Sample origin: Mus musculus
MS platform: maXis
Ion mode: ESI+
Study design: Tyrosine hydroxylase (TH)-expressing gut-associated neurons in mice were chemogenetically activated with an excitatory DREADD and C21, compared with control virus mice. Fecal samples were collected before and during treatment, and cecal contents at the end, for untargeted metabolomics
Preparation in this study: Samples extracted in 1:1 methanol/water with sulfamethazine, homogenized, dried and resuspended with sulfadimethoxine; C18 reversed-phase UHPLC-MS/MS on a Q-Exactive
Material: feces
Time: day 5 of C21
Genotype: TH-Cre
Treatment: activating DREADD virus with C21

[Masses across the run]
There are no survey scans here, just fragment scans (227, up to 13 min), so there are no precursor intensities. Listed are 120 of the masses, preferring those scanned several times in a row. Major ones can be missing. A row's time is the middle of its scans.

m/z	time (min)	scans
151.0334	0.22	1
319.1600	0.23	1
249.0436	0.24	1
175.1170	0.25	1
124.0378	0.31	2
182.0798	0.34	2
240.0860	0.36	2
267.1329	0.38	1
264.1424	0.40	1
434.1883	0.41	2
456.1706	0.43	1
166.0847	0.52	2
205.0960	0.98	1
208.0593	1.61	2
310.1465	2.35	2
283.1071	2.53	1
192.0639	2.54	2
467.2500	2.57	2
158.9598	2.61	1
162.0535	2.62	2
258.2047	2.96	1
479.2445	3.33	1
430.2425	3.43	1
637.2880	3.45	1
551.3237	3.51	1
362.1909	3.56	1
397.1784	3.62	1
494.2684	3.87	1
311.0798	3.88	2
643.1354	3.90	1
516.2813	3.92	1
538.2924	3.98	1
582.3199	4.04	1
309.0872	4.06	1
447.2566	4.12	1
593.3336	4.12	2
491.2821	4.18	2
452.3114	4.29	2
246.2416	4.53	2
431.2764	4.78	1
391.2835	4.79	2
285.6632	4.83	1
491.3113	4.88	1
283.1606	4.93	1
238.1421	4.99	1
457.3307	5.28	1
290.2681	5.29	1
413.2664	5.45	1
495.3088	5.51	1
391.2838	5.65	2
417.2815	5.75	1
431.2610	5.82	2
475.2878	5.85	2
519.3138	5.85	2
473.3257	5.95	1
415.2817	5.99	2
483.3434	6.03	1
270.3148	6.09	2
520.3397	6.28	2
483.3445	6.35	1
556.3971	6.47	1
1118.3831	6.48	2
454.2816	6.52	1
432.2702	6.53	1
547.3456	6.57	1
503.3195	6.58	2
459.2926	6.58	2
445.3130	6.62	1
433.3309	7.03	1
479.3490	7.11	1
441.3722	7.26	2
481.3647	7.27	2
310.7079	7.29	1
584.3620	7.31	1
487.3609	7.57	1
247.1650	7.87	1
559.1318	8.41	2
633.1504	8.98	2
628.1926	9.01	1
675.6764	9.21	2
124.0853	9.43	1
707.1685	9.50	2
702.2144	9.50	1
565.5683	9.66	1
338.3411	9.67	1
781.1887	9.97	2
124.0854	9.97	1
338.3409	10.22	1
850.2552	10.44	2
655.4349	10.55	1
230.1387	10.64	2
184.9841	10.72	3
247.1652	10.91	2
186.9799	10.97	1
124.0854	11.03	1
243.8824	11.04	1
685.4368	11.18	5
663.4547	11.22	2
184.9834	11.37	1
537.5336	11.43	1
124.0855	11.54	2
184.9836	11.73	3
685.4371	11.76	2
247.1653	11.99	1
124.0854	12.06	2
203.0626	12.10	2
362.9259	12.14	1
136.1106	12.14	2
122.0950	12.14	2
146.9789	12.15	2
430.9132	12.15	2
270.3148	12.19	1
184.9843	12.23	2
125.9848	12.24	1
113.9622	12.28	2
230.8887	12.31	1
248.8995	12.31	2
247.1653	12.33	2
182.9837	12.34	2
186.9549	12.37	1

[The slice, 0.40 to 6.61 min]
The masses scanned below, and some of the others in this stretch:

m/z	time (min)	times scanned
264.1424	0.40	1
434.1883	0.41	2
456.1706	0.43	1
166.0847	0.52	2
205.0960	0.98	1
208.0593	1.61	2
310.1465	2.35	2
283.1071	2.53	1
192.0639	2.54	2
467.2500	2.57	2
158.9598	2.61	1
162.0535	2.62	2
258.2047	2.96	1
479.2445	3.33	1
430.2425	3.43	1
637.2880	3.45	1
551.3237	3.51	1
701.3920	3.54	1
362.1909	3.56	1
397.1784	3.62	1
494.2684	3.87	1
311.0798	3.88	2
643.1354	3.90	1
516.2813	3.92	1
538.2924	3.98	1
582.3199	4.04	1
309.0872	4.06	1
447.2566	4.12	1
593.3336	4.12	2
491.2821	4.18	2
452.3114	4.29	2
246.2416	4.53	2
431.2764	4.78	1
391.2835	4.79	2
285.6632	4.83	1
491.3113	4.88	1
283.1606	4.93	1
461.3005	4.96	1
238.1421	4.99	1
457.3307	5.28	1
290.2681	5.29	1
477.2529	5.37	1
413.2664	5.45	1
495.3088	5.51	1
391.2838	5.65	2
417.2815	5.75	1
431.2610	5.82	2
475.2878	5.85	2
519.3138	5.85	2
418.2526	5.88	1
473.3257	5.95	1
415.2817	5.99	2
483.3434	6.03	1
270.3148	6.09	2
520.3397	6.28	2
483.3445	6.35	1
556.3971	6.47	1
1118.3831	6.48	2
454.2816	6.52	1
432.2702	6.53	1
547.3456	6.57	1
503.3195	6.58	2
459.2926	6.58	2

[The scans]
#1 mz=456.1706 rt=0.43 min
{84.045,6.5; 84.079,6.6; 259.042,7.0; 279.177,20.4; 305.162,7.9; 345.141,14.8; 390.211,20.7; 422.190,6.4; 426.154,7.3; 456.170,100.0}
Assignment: Ion C17H31N5NaO4S2+, likely [M+Na]+ of C17H31N5O4S2; structure open. This ion alone may not settle the call.
Peak formulas, by exact mass:
- 84.045: C4H6NO+
- 84.079: C5H10N+
- 426.154: C16H29N5NaO3S2+ (loss of CH2O)
- 456.170: C17H31N5NaO4S2+ (precursor)

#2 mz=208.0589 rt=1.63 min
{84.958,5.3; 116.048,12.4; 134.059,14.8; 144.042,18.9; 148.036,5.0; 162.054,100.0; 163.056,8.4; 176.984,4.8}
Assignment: Tentative formulas, best first: C10H10NO4+ 0.94. Top candidate: [M+H]+ of C10H9NO4. Assuming C10H10NO4+: peaks explained: 162.054 C9H8NO2+, 144.042 C9H6NO+, 134.059 C8H8NO+, 116.048 C8H6N+. Precursor loses CH2O2 to 162.054, CH2O2 + H2O to 144.042, C2H2O3 to 134.059.

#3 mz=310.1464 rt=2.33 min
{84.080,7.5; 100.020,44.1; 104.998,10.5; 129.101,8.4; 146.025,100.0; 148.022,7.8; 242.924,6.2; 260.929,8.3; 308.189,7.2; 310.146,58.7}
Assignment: Tentative formulas, best first: C16H24NO3S+ 0.76. Top candidate: [M+H]+ of C16H23NO3S. Assuming C16H24NO3S+: fragment formulas: 146.025 C5H8NO2S+, 104.998 C3H5O2S+, 100.020 C4H6NS+, 84.080 C5H10N+.

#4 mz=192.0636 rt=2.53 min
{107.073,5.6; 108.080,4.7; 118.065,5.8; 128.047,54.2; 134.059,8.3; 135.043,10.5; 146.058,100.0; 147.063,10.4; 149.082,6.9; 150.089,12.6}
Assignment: [M+H]+ of C10H9NO3, probably (2-oxo-2,3-dihydro-1H-indol-3-yl)acetic acid, O=C(O)CC1C(O)=Nc2ccccc21.
Ranked candidates for C10H9NO3 [M+H]+:
- 0.86 (2-oxo-2,3-dihydro-1H-indol-3-yl)acetic acid, O=C(O)CC1C(O)=Nc2ccccc21
- 0.14 not listed
Peak formulas, by exact mass:
- 108.080: C7H10N+ (loss of C3O3)
- 118.065: C8H8N+ (loss of C2H2O3)
- 128.047: C9H6N+ (loss of CH2O2 + H2O)
- 134.059: C8H8NO+ (piece *C1C(O)=Nc2ccccc21)
- 135.043: C8H7O2+ (loss of C2H3NO)
- 146.058: C9H8NO+ (loss of CH2O2)

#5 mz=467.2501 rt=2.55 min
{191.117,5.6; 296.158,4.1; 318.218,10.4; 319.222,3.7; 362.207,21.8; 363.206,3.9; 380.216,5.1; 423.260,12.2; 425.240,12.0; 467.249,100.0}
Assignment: Ion formula probably C22H35N4O7+.
Ranked candidates for C22H34N4O7 [M+H]+:
- 0.23 CC(=O)NC(CCCCN=c1ccn(CCCCC(NC(C)=O)C(=O)O)c(C)c1O)C(=O)O
- 0.77 not listed
Peak formulas, by exact mass:
- 191.117: C11H15N2O+
- 296.158: C14H22N3O4+
- 318.218: C20H30O3+•
- 362.207: C19H28N3O4+
- 380.216: C19H30N3O5+ (loss of C3H5NO2)
- 467.249: C22H35N4O7+ (precursor)

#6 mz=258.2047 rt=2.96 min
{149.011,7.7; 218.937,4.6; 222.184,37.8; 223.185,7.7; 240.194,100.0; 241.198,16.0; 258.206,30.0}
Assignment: Ion C14H28NO3+, likely [M+H]+ of C14H27NO3; structure open. A better scan would help confirm this.
Ranked candidates for C14H27NO3 [M+H]+:
- 0.10 CC1NC(CCCCCCCC(=O)O)CCC1O
- 0.90 not listed
Peak formulas, by exact mass:
- 222.184: C14H24NO+ (loss of 2 H2O)
- 240.194: C14H26NO2+ (loss of H2O)
- 258.206: C14H28NO3+ (precursor)

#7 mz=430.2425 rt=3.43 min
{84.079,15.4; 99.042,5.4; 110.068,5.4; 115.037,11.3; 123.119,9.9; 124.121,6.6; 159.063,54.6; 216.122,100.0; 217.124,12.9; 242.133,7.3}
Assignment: [M+H]+ of C21H35NO8, probably COC(=O)CCC(=O)OCCN1C(C)(C)CC(OC(=O)CCC(=O)OC)CC1(C)C.
Ranked candidates for C21H35NO8 [M+H]+:
- 0.77 COC(=O)CCC(=O)OCCN1C(C)(C)CC(OC(=O)CCC(=O)OC)CC1(C)C
- 0.23 not listed
Peak formulas, by exact mass:
- 84.079: C5H10N+ tetrahydropyridinium (piperidine type)
- 99.042: C5H7O2+
- 115.037: C5H7O3+ (piece *C(=O)CCC(=O)OC)
- 159.063: C7H11O4+ (piece *CCOC(=O)CCC(=O)OC)
- 216.122: C10H18NO4+

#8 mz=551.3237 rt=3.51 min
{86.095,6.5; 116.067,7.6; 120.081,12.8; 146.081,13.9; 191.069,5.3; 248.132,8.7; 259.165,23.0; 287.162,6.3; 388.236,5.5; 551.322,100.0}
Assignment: Ion C31H43N4O5+, likely [M+H]+ of C31H42N4O5; structure open.
Ranked candidates for C31H42N4O5 [M+H]+:
- 0.17 COc1ccc(C=CC(=O)N2CCCCN(C=O)CCCNC(c3ccccc3)CC(=O)NCCC2)cc1OC (in silico)
- 0.83 not listed
Peak formulas, by exact mass:
- 86.095: C5H12N+
- 120.081: C8H10N+
- 146.081: C6H12NO3+
- 191.069: C11H11O3+
- 287.162: C18H23O3+
- 388.236: C25H30N3O+
- 551.322: C31H43N4O5+ (precursor)

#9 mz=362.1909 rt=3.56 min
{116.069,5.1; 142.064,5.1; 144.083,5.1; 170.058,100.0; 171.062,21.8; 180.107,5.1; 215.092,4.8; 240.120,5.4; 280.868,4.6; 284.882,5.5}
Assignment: Small ions: 142.064 C10H8N+, 116.069 C5H10NO2+.

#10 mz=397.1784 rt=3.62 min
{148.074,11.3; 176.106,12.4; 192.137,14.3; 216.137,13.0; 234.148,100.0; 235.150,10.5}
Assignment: Ion formula probably C19H29N2O5S+.
Peak formulas, by exact mass:
- 148.074: C9H10NO+
- 176.106: C11H14NO+
- 192.137: C12H18NO+
- 216.137: C14H18NO+
- 234.148: C14H20NO2+

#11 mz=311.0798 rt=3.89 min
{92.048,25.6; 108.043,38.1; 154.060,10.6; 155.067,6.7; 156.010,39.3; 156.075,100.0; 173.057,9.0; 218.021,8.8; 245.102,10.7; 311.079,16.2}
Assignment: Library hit: Sulfadimethoxine; C12H14N4O4S; [M+H]+; COc1cc(NS(=O)(=O)c2ccc(N)cc2)nc(OC)n1. The isomer Sulfadoxine (COc1ncnc(NS(=O)(=O)c2ccc(N)cc2)c1OC) fits about as well.
Peak formulas, by exact mass:
- 92.048: C6H6N+
- 108.043: C6H6NO+
- 154.060: C6H8N3O2+
- 156.010: C6H6NO2S+
- 156.075: C6H10N3O2+
- 218.021: C6H8N3O4S+ (loss of C6H7N)
- 245.102: C12H13N4O2+ (loss of H2O2S)
- 311.079: C12H15N4O4S+ (precursor)

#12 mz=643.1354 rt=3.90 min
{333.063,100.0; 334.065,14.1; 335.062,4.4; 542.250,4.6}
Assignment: Elutes with scan 11, and the two masses fit one molecule, C12H14N4O4S, as [M+H]+ there and [2M+Na]+ here. So this ion is probably C24H28N8NaO8S2+.

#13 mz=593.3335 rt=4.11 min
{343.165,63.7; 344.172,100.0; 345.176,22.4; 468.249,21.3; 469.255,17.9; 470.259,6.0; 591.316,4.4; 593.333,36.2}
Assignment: Ion C33H45N4O6+, likely [M+H]+ of C33H44N4O6; structure open. Class: Tetrapyrroles and derivatives.
Ranked candidates for C33H44N4O6 [M+H]+:
- 0.12 CCC1=C(C)C(=O)NC1CC1=NC(=Cc2[nH]c(CC3NC(=O)C(CC)C3C)c(C)c2CCC(=O)O)C(CCC(=O)O)=C1C (in silico)
- 0.04 CCC=C(C)C(Cc1[nH]c(C=C2N=C(CC3NC(=O)C(C)=C3CC)C(C)=C2CCC(=O)O)c(CCC(=O)O)c1C)NC=O
- 0.84 not listed
Peak formulas, by exact mass:
- 344.172: C22H22N3O+
- 468.249: C31H34NO3+
- 469.255: C28H37O6+
- 593.333: C33H45N4O6+ (precursor)

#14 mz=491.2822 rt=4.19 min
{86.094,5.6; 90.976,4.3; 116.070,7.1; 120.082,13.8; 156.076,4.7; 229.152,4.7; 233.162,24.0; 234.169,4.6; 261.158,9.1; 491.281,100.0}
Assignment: Small ions: 116.070 C5H10NO2+.

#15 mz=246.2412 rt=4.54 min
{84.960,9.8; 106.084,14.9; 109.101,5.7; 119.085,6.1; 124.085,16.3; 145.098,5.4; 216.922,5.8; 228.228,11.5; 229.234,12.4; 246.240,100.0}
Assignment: Ion C14H32NO2+, likely [M+H]+ of C14H31NO2; structure open.

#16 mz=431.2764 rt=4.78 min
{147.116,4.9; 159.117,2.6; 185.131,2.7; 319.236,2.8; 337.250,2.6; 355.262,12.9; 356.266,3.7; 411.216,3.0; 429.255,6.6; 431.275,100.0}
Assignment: Ion formula probably C24H40NaO5+.
Peak formulas, by exact mass:
- 147.116: C11H15+
- 185.131: C14H17+
- 337.250: C24H33O+
- 355.262: C24H35O2+
- 431.275: C24H40NaO5+ (precursor)

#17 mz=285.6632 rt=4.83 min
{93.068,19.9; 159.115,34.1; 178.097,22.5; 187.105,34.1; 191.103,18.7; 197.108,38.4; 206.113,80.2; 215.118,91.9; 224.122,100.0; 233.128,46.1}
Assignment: Unassigned.

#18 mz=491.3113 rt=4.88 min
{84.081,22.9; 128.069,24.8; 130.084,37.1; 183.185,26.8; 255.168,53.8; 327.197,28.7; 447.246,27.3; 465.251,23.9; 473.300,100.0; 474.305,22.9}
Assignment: Tentative formulas, best first: C27H43N2O6+ 0.56. Assuming C27H43N2O6+: fragment formulas: 473.300 C27H41N2O5+, 447.246 C24H35N2O6+, 255.168 C13H23N2O3+, 183.185 C11H23N2+, 130.084 C6H12NO2+, 128.069 C6H10NO2+, 84.081 C5H10N+. Precursor loses H2O to 473.300.

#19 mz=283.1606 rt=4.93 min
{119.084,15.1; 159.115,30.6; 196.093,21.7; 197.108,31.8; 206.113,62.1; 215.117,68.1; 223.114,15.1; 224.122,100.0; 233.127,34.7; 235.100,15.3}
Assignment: No annotation.

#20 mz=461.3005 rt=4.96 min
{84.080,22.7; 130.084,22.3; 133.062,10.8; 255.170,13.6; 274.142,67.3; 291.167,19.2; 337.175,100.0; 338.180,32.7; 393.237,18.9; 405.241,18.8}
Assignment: Ion C26H41N2O5+, likely [M+H]+ of C26H40N2O5; structure open. A better scan would help confirm this.
Peak formulas, by exact mass:
- 84.080: C5H10N+
- 130.084: C6H12NO2+
- 255.170: C18H23O+
- 274.142: C16H20NO3+
- 291.167: C16H23N2O3+
- 337.175: C17H25N2O5+

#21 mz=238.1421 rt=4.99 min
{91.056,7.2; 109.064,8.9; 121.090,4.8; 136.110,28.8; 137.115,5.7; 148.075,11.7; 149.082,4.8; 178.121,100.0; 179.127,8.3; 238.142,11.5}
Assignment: Ion C13H20NO3+, likely [M+H]+ of C13H19NO3; structure open.
Peak formulas, by exact mass:
- 109.064: C7H9O+
- 136.110: C9H14N+
- 148.075: C9H10NO+ (loss of C4H10O2)
- 178.121: C11H16NO+ (loss of C2H4O2)
- 238.142: C13H20NO3+ (precursor)

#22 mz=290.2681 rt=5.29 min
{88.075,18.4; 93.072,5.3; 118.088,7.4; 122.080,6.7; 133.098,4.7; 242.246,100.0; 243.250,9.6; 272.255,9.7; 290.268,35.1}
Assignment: Ion C16H36NO3+, likely [M+H]+ of C16H35NO3; structure open. Class: Organonitrogen compounds.
Ranked candidates for C16H35NO3 [M+H]+:
- 0.46 N,N-bis(2-hydroxyethyl)dodecan-1-amine oxide, CCCCCCCCCCCC[N+]([O-])(CCO)CCO
- 0.54 not listed
Peak formulas, by exact mass:
- 88.075: C4H10NO+
- 122.080: C4H12NO3+
- 242.246: C15H32NO+ (loss of CH4O2)
- 272.255: C16H34NO2+ (loss of H2O)
- 290.268: C16H36NO3+ (precursor)

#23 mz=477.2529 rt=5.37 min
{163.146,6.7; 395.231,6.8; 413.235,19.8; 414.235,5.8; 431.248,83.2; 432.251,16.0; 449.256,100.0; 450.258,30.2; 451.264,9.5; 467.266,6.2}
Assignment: Precursor loses CO to 449.256, CH2O2 + H2O to 413.235. Small ions: 163.146 C12H19+.

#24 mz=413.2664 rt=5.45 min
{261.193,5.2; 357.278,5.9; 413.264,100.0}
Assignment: Ion C24H38NaO4+, likely [M+Na]+ of C24H38O4; structure open. A better scan would help confirm this.
Ranked candidates for C24H38O4 [M+Na]+:
- 0.26 Apocholic acid, CC(CCC(=O)O)C1CCC2=C3CCC4CC(O)CCC4(C)C3CC(O)C21C
- 0.06 CC1=CC2CC(C)=C(CCC3(C)CCC(C(C)C(=O)O)OO3)C(C)(C)C2CC1
- 0.03 C=C(CCC=C(C)CCC=C(C)C)C(O)CCC1CCC(C(=C)C(=O)O)OC1
- 0.65 not listed

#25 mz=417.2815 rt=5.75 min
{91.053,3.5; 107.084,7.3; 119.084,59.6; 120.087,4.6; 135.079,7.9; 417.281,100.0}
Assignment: Small ions: 119.084 C9H11+, 91.053 C7H7+.

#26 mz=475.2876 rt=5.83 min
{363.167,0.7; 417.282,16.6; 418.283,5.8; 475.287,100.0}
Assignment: Ion C22H44NaO9+, likely [M+Na]+ of C22H44O9; structure open.
Ranked candidates for C22H44O9 [M+Na]+:
- 0.46 CCCCCCCCOCCOCCOCCOCCOCCOCCOCC(=O)O
- 0.54 not listed

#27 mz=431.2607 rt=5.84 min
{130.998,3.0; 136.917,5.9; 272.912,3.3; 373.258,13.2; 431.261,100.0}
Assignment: Ion C20H40NaO8+, likely [M+Na]+ of C20H40O8; structure open. A better scan would help confirm this.
Ranked candidates for C20H40O8 [M+Na]+:
- 0.37 CCCCCCCCOCCOCCOCCOCCOCCOCC(=O)O
- 0.63 not listed
Peak formulas, by exact mass:
- 373.258: C20H37O6+
- 431.261: C20H40NaO8+ (precursor)

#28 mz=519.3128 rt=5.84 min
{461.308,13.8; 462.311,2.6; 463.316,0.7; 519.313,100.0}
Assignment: [M+Na]+ of C24H48O10; best candidate, uncertain: CCCCCCCCOCCOCCOCCOCCOCCOCCOCCOCC(=O)O. Class: Carboxylic acids and derivatives.
Ranked candidates for C24H48O10 [M+Na]+:
- 0.60 CCCCCCCCOCCOCCOCCOCCOCCOCCOCCOCC(=O)O
- 0.40 not listed

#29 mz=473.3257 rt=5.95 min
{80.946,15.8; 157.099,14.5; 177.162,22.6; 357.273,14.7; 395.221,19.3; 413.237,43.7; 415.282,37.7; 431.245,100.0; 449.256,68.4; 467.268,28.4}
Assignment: Ion formula probably C29H45O5+. A better scan would help confirm this. Some main peaks are unassigned, so the spectrum may be mixed.

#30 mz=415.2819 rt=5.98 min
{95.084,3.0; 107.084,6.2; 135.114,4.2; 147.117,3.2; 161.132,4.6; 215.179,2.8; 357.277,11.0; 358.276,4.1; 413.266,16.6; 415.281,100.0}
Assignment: The ion is C24H40NaO4+.
Peak formulas, by exact mass:
- 95.084: C7H11+
- 107.084: C8H11+
- 161.132: C12H17+
- 215.179: C16H23+
- 357.277: C24H37O2+
- 415.281: C24H40NaO4+ (precursor)

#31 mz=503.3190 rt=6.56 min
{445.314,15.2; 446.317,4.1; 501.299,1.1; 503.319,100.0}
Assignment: Ion formula probably C24H48NaO9+.
Ranked candidates for C24H48O9 [M+Na]+:
- 0.43 CCCCCCCCCCOCCOCCOCCOCCOCCOCCOCC(=O)O
- 0.57 not listed
Peak formulas, by exact mass:
- 445.314: C24H45O7+
- 503.319: C24H48NaO9+ (precursor)

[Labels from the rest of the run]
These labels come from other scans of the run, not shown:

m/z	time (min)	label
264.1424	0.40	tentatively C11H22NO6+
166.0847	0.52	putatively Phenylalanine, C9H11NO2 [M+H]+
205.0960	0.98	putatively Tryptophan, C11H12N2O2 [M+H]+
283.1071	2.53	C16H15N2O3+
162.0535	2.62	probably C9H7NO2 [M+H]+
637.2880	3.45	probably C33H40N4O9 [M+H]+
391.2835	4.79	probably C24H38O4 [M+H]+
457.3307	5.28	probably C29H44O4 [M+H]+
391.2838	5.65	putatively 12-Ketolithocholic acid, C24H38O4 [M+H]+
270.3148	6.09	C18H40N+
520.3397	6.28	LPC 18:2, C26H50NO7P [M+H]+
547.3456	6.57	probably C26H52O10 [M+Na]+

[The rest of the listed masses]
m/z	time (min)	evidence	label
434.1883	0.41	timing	probably [M+H]+ of the molecule that gives 456.1706 (C17H31N5O4S2)
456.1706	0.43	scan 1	probably C17H31N5O4S2 [M+Na]+
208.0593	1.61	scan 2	unknown
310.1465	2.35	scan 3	unknown
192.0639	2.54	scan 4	likely (2-oxo-2,3-dihydro-1H-indol-3-yl)acetic acid, C10H9NO3 [M+H]+
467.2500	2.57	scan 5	tentatively C22H35N4O7+
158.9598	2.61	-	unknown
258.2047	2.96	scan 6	probably C14H27NO3 [M+H]+
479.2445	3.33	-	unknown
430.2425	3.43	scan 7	likely COC(=O)CCC(=O)OCCN1C(C)(C)CC(OC(=O)CCC(=O)OC)CC1(C)C, C21H35NO8 [M+H]+, usually a lab contaminant
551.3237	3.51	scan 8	probably C31H42N4O5 [M+H]+
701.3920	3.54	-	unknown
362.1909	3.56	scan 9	unknown
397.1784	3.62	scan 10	tentatively C19H29N2O5S+
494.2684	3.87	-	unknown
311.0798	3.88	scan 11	putatively Sulfadimethoxine or an isomer, C12H14N4O4S [M+H]+, often an added standard
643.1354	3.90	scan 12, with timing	probably [2M+Na]+ of the molecule that gives 311.0798 (putatively Sulfadimethoxine or an isomer), often an added standard
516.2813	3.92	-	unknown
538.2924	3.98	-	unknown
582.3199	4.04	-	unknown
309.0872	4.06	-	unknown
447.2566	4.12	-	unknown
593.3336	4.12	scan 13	probably C33H44N4O6 [M+H]+
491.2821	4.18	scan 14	unknown
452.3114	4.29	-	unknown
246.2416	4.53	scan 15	probably C14H31NO2 [M+H]+
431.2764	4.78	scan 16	tentatively C24H40NaO5+
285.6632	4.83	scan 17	unknown
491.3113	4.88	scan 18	unknown
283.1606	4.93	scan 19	unknown
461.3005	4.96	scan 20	probably C26H40N2O5 [M+H]+
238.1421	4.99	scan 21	probably C13H19NO3 [M+H]+
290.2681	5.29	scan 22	probably C16H35NO3 [M+H]+
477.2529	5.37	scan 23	unknown
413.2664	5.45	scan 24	probably C24H38O4 [M+Na]+
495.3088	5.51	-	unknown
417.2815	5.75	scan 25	unknown
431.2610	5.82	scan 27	probably C20H40O8 [M+Na]+
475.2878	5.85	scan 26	probably C22H44O9 [M+Na]+
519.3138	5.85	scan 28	tentatively CCCCCCCCOCCOCCOCCOCCOCCOCCOCCOCC(=O)O, C24H48O10 [M+Na]+, usually a lab contaminant
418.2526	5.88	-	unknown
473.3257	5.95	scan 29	tentatively C29H45O5+ (the spectrum may be mixed)
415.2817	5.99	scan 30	C24H40NaO4+
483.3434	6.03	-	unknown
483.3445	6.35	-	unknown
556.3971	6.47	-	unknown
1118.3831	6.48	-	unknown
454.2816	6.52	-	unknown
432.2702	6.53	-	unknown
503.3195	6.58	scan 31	tentatively C24H48NaO9+
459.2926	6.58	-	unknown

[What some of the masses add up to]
- At 0.43 min, 2 masses probably come from one molecule, C17H31N5O4S2: 456.1706 [M+Na]+ and 434.1883 [M+H]+.
- At 3.88 min, 2 masses probably come from one molecule, putatively Sulfadimethoxine or an isomer (C12H14N4O4S), often an added standard: 311.0798 [M+H]+ and 643.1354 [2M+Na]+.